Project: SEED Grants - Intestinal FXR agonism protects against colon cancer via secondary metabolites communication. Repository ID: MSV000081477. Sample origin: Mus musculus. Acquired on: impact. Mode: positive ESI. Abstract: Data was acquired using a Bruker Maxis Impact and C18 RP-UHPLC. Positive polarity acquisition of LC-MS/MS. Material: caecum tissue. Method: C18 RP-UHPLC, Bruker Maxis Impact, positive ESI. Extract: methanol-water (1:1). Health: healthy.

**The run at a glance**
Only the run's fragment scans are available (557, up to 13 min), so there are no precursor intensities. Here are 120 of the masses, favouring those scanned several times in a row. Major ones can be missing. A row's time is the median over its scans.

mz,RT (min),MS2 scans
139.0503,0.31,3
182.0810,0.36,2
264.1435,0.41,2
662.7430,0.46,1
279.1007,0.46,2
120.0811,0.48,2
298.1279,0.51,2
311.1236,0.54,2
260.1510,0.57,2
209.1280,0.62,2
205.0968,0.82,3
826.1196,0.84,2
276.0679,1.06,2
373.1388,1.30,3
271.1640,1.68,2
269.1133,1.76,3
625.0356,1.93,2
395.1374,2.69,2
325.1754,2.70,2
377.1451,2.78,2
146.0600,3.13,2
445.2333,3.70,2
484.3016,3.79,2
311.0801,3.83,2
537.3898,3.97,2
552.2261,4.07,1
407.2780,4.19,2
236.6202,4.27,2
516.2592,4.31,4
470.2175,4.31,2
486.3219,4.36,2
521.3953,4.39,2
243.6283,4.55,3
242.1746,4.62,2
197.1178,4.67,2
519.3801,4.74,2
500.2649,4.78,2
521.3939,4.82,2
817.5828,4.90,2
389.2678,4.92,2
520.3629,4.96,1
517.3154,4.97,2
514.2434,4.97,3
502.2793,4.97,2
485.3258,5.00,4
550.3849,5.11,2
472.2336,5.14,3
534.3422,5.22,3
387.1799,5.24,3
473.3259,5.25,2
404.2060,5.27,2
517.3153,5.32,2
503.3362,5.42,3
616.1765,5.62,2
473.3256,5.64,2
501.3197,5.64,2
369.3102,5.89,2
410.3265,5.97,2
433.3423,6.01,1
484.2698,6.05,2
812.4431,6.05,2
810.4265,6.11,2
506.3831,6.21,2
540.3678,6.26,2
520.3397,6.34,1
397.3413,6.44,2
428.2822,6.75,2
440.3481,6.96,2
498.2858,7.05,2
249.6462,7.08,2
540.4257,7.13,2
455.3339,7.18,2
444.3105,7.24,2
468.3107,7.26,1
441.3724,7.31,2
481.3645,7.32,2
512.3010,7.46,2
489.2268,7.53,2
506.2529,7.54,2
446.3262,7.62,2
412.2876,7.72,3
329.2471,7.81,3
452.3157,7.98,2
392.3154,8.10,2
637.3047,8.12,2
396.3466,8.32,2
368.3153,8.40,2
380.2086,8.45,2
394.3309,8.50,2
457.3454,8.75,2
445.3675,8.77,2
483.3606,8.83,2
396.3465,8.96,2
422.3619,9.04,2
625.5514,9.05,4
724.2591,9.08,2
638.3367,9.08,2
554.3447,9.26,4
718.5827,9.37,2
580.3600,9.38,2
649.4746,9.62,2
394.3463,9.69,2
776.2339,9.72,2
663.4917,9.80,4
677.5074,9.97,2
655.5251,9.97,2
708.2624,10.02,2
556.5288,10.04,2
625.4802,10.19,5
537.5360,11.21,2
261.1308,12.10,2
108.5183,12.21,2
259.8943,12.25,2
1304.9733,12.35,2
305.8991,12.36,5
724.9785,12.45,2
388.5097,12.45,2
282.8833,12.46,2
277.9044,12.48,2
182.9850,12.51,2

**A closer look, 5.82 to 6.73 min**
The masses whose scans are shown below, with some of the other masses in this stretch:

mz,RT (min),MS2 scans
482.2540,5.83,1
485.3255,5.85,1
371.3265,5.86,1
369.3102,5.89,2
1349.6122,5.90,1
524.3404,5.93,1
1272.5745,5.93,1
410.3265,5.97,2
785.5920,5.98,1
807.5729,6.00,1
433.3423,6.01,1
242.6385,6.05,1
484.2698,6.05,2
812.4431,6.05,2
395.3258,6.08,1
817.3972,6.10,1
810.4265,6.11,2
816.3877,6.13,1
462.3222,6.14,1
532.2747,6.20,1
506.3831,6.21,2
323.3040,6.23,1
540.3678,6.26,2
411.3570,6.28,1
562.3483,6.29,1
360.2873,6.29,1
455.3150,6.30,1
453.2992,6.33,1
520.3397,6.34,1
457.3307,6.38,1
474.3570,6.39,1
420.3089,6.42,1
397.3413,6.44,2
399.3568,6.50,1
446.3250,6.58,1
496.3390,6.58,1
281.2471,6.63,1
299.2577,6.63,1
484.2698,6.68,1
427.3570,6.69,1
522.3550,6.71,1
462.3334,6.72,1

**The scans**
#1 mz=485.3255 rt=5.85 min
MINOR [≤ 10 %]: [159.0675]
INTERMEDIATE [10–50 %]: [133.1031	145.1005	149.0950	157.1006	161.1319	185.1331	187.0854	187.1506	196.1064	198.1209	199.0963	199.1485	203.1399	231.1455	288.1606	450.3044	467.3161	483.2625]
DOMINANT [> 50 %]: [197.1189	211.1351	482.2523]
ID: The ion is C30H45O5+. This scan alone may not settle the call. Much of the strong signal is not assigned to this ion.

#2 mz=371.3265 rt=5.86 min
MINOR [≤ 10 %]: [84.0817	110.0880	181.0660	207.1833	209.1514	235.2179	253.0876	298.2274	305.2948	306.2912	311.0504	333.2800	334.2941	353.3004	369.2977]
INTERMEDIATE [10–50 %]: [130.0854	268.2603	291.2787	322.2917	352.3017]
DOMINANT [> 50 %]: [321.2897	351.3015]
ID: Tentative composition C21H43N2O3+.

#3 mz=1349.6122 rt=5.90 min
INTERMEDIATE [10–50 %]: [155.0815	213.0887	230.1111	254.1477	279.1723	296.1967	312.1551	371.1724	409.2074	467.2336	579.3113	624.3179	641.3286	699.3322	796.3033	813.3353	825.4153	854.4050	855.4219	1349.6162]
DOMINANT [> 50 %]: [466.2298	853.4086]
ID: Low-mass fragments fit 155.0815 C7H11N2O2+.

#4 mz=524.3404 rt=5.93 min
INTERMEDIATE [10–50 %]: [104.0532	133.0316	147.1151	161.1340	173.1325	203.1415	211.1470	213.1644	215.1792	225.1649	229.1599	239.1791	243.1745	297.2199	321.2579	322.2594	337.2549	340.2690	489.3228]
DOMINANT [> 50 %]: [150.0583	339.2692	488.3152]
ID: Level 2: Met-DCA | C29H49NO5S | [M+H]+ | CSCCC(NC(=O)CCC(C)C1CCC2C3CCC4CC(O)CCC4(C)C3CC(O)C12C)C(=O)O.
Peaks: 104.0532 = C4H10NS+; 133.0316 = C5H9O2S+ from *C(CCSC)C(=O)O; 150.0583 = C5H12NO2S+ from *NC(CCSC)C(=O)O; 173.1325 = C13H17+; 213.1644 = C16H21+; 215.1792 = C16H23+; 239.1791 = C18H23+; 243.1745 = C17H23O+; 339.2692 = C24H35O+

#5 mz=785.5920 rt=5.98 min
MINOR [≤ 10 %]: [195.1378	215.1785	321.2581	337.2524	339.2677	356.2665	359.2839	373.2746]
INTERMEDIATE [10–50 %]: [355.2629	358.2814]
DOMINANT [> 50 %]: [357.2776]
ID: The ion is C48H81O8+. Class: Steroids and steroid derivatives.
Peaks: 337.2524 = C24H33O+; 339.2677 = C24H35O+; 355.2629 = C24H35O2+; 357.2776 = C24H37O2+; 373.2746 = C24H37O3+

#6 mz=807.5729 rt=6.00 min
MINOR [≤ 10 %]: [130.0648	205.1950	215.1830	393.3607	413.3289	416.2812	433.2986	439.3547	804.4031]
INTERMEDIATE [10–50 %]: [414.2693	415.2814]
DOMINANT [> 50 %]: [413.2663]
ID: The ion is C48H80NaO8+. Class: Steroids and steroid derivatives.
Possible structures for C24H40O4 [2M+Na]+ (probability): ChenoDeoxyCholic acid, CC(CCC(=O)O)C1CCC2C3C(O)CC4CC(O)CCC4(C)C3CCC12C (0.12); Hyodeoxycholic acid, CC(CCC(=O)O)C1CCC2C3CC(O)C4CC(O)CCC4(C)C3CCC12C (0.09); CC(CCC(=O)O)C1CCC2C3CCC4CC(O)CCC4(C)C3C(O)CC12C (0.07); Isodeoxycholic acid, CC(CCC(=O)O)C1CCC2C3C(O)CC4CCCCC4(C)C3CC(O)C12C (0.03); other (0.69)
Peaks: 413.2663 = C24H38NaO4+; 415.2814 = C24H40NaO4+; 439.3547 = C28H48NaO2+

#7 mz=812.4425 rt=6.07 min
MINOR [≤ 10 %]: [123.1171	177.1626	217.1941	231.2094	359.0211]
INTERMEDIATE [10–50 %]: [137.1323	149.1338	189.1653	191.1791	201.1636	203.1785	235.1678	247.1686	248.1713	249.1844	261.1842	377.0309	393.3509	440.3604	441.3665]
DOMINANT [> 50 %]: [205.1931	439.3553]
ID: Ion C41H66NO15+, likely [M+NH4]+ of C41H62O15; structure open. Class: Prenol lipids.
Possible structures for C41H62O15 [M+NH4]+ (probability): Betavulgaroside IV, CC1(C)CCC2(C(=O)O)CCC3(C)C(=CCC4C5(C)CCC(OC6OC(C(=O)O)C(O)C(OC(OCC(=O)O)C(O)C(=O)O)C6O)C(C)(C)C5CCC43C)C2C1 (0.48); CC1C(OC2OC(C(=O)O)C(O)C(O)C2OC2OC(C(=O)O)C(O)C(O)C2O)CCC2(C)C1CCC1(C)C2CC=C2C3CC(C)(C(=O)O)CCC3(C)CCC21C (0.09); other (0.43)
Peaks: 123.1171 = C9H15+; 137.1323 = C10H17+; 191.1791 = C14H23+; 201.1636 = C15H21+; 203.1785 = C15H23+; 217.1941 = C16H25+; 247.1686 = C16H23O2+; 249.1844 = C16H25O2+; 261.1842 = C17H25O2+; 393.3509 = C29H45+; 439.3553 = C30H47O2+

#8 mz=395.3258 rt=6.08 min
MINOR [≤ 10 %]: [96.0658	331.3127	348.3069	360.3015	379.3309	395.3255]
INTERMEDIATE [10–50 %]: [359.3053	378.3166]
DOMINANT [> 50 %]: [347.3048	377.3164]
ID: Tentative composition C23H43N2O3+. This scan alone may not settle the call.
Peaks: 347.3048 = C22H39N2O+ (CH4O2 lost); 359.3053 = C23H39N2O+ (2 H2O lost); 377.3164 = C23H41N2O2+ (H2O lost); 395.3255 = precursor

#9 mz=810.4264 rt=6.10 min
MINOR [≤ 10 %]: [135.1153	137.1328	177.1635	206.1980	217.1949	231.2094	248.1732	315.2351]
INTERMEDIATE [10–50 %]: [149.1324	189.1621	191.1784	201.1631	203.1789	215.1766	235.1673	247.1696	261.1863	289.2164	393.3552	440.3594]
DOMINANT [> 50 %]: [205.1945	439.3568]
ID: Tentative composition C41H64NO15+.
Possible structures for C41H60O15 [M+NH4]+ (probability): Betavulgaroside II, CC1(C)CCC2(C(=O)O)CCC3(C)C(=CCC4C5(C)CCC(OC6OC(C(=O)O)C7OC(O)(C(=O)O)C(OCC(=O)O)OC7C6O)C(C)(C)C5CCC43C)C2C1 (0.19); CC1(C)CCC2(C(=O)OC3OC(C(=O)O)C(O)C(O)C3O)CCC3(C)C(=CCC4C5(C)CCC(OC6OC(C(=O)O)C(=O)OC6O)C(C)(C)C5CCC43C)C2C1 (in silico) (0.03); other (0.78)
Peaks: 137.1328 = C10H17+; 149.1324 = C11H17+; 177.1635 = C13H21+; 191.1784 = C14H23+; 201.1631 = C15H21+; 203.1789 = C15H23+; 205.1945 = C15H25+; 217.1949 = C16H25+; 247.1696 = C16H23O2+; 289.2164 = C19H29O2+; 439.3568 = C30H47O2+

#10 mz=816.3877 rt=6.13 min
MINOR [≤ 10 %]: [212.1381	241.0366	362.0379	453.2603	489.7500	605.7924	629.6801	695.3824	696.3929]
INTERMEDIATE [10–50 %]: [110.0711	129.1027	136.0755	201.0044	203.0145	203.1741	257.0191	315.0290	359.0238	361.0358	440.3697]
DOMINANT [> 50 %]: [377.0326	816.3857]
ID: Low-mass fragments fit 136.0755 C8H10NO+, 129.1027 C6H13N2O+, 110.0711 C5H8N3+.

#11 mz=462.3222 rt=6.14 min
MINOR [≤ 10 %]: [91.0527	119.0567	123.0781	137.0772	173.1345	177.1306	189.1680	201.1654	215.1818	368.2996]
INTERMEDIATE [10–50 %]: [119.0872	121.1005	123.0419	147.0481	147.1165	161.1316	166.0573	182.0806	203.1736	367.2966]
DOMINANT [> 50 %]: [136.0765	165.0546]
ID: Tentative composition C27H44NO5+. This scan alone may not settle the call.
Possible structures for C27H43NO5 [M+H]+ (probability): CCCCCCCCCCCCCCCC(=O)CC(=O)NC(Cc1ccc(O)cc1)C(=O)O (0.08); CCCCCCCCC(=O)CCCCCCCCC(=O)NC(Cc1ccc(O)cc1)C(=O)O (in silico) (0.03); other (0.89)
Peaks: 121.1005 = C9H13+; 136.0765 = C8H10NO+; 147.1165 = C11H15+; 161.1316 = C12H17+; 165.0546 = C9H9O3+; 182.0806 = C9H12NO3+

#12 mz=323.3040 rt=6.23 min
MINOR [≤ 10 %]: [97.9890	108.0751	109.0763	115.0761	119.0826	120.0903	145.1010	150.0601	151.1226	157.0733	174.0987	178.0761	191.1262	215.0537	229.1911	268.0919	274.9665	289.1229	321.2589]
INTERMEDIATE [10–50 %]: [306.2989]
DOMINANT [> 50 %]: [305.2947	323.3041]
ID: Precursor loses H2O to 305.2947. Low-mass fragments fit 151.1226 C9H15N2+, 109.0763 C6H9N2+.

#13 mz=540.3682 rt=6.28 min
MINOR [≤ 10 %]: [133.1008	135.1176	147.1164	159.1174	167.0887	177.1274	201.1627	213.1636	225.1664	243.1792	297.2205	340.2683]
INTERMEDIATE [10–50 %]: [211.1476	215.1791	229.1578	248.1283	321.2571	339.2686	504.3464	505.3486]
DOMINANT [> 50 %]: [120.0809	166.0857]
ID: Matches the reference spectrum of Phe-DCA. Formula C33H49NO5, ion [M+H]+, structure CC(CCC(=O)NC(Cc1ccccc1)C(=O)O)C1CCC2C3CCC4CC(O)CCC4(C)C3CC(O)C12C. The isomer Phenylalanine conjugated chenodeoxycholic acid (CC(CCC(=O)NC(Cc1ccccc1)C(=O)O)C1CCC2C3C(O)CC4CC(O)CCC4(C)C3CCC12C) fits about as well.
Peaks: 120.0809 = C8H10N+; 133.1008 = C10H13+; 135.1176 = C10H15+; 147.1164 = C11H15+; 159.1174 = C12H15+; 166.0857 = C9H12NO2+; 177.1274 = C12H17O+; 201.1627 = C15H21+; 211.1476 = C16H19+; 213.1636 = C16H21+; 215.1791 = C16H23+; 229.1578 = C16H21O+; 248.1283 = C14H18NO3+; 297.2205 = C21H29O+; 321.2571 = C24H33+; 339.2686 = C24H35O+; 504.3464 = C33H46NO3+ (2 H2O lost)

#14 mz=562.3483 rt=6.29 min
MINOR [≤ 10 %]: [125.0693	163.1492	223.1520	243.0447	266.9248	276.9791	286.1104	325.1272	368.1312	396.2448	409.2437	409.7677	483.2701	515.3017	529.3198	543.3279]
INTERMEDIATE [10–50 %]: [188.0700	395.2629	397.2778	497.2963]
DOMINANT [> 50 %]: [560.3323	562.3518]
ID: Elutes with scan 13, and together they fit one molecule, C33H49NO5, as [M+H]+ there and [M+Na]+ here. So this ion is probably C33H49NNaO5+.

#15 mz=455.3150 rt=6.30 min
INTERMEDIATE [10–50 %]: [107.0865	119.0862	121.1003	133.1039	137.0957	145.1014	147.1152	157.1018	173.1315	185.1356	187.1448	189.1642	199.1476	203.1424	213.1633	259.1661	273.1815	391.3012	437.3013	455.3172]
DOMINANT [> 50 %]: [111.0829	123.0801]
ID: The ion is C29H43O4+.

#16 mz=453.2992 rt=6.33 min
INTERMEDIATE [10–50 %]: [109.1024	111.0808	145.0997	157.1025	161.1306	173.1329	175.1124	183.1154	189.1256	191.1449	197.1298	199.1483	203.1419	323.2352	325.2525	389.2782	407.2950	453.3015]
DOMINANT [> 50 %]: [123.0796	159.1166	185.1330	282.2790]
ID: Ion C29H41O4+, likely [M+H]+ of C29H40O4; structure open.

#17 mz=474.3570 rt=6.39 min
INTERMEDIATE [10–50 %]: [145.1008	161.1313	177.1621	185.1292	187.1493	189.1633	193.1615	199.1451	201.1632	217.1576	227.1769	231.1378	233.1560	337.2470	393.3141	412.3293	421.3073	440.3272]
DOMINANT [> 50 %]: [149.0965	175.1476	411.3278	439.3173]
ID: The ion is C29H48NO4+. This scan alone may not settle the call.

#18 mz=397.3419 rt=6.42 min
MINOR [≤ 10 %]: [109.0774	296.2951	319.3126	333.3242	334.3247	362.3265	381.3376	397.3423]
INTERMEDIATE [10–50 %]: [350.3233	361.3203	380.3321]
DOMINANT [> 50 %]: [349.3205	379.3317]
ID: Tentatively the lipid FA 18:1 amide of ornithine (C23H44N2O3, [M+H]+). This scan alone may not settle the call.
Peaks: 296.2951 = C19H38NO+ (C4H7NO2 lost); 349.3205 = C22H41N2O+ (CH4O2 lost); 361.3203 = C23H41N2O+ (2 H2O lost); 379.3317 = C23H43N2O2+ (H2O lost); 397.3423 = precursor

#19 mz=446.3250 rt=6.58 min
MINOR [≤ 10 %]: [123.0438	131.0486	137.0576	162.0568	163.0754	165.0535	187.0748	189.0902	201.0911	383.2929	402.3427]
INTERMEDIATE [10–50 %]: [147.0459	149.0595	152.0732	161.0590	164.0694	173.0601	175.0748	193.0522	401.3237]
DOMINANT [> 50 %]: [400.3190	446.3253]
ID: The ion is C27H44NO4+.

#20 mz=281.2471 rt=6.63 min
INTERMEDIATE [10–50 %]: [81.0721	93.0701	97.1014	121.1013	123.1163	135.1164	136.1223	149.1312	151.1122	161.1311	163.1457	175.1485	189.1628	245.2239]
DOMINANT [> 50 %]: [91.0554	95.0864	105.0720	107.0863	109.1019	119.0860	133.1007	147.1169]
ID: The ion is C18H33O2+. Class: Fatty Acyls. This scan alone may not settle the call.
Peaks: 93.0701 = C7H9+ (C11H24O2 lost); 95.0864 = C7H11+ (C11H22O2 lost); 97.1014 = C7H13+ (C11H20O2 lost); 107.0863 = C8H11+ (C10H22O2 lost); 109.1019 = C8H13+ (C10H20O2 lost); 119.0860 = C9H11+; 121.1013 = C9H13+ (C9H20O2 lost); 123.1163 = C9H15+ (C9H18O2 lost); 133.1007 = C10H13+; 135.1164 = C10H15+ (C8H18O2 lost); 147.1169 = C11H15+; 151.1122 = C10H15O+ (C8H18O lost)

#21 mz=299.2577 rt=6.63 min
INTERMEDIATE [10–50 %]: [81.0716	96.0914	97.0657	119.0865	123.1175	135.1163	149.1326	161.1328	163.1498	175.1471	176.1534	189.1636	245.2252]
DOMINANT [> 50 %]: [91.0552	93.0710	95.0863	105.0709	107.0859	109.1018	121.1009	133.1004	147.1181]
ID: The ion is C18H35O3+. This scan alone may not settle the call.
Peaks: 95.0863 = C7H11+; 97.0657 = C6H9O+; 107.0859 = C8H11+; 109.1018 = C8H13+ (C10H22O3 lost); 121.1009 = C9H13+; 123.1175 = C9H15+ (C9H20O3 lost); 133.1004 = C10H13+; 135.1163 = C10H15+; 149.1326 = C11H17+; 161.1328 = C12H17+; 245.2252 = C18H29+ (3 H2O lost)

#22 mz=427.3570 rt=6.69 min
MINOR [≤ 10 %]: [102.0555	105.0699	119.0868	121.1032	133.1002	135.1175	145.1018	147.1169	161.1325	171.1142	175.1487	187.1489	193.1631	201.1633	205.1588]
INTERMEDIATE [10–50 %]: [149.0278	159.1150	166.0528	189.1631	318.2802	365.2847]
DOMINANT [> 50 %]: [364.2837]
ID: The ion is C29H47O2+. This scan alone may not settle the call. Much of the strong signal is not assigned to this ion.

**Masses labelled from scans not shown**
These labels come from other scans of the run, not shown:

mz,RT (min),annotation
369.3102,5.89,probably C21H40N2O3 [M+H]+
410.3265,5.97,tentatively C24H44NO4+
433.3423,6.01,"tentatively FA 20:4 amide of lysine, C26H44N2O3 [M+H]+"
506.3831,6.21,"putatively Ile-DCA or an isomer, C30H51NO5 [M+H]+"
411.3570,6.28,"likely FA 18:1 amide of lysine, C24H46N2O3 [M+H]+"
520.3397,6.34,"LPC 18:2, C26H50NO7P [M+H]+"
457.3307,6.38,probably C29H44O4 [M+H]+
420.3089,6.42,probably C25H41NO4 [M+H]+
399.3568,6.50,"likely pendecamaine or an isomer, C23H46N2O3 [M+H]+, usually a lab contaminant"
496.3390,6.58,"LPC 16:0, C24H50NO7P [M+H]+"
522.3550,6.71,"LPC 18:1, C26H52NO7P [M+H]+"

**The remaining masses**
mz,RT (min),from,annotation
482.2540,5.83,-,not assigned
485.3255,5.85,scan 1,probably C30H45O5+ (the spectrum may be mixed)
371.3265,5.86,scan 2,tentatively C21H43N2O3+
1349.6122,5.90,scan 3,not assigned
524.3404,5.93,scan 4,"putatively Met-DCA, C29H49NO5S [M+H]+"
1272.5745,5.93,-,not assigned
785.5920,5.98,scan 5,C48H81O8+
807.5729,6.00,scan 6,C48H80NaO8+
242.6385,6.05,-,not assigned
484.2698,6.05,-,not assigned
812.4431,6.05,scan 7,probably C41H62O15 [M+NH4]+
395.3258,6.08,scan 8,tentatively C23H43N2O3+
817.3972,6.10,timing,probably [M+Na]+ of the molecule that gives 812.4431 (C41H62O15)
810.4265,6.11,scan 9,tentatively C41H64NO15+
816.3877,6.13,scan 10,not assigned
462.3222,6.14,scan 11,tentatively C27H44NO5+
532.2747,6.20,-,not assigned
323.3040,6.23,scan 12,not assigned
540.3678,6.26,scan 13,"putatively Phe-DCA or an isomer, C33H49NO5 [M+H]+"
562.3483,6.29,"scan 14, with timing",probably [M+Na]+ of the molecule that gives 540.3678 (putatively Phe-DCA or an isomer)
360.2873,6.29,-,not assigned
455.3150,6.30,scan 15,probably C29H43O4+
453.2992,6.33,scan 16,probably C29H40O4 [M+H]+
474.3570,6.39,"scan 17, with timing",probably [M+NH4]+ of the molecule that gives 457.3307 (C29H44O4)
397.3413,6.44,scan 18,"tentatively FA 18:1 amide of ornithine, C23H44N2O3 [M+H]+"
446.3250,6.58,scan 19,probably C27H44NO4+
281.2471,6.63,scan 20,probably C18H33O2+
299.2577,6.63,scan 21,probably C18H35O3+
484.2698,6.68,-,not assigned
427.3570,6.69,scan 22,probably C29H47O2+ (the spectrum may be mixed)
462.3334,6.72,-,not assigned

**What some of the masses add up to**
- At 6.05 min, 2 masses probably come from one molecule, C41H62O15: 812.4431 [M+NH4]+ and 817.3972 [M+Na]+.
- At 6.26 min, 2 masses probably come from one molecule, putatively Phe-DCA or an isomer (C33H49NO5): 540.3678 [M+H]+ and 562.3483 [M+Na]+.
- At 6.38 min, 2 masses probably come from one molecule, C29H44O4: 457.3307 [M+H]+ and 474.3570 [M+NH4]+.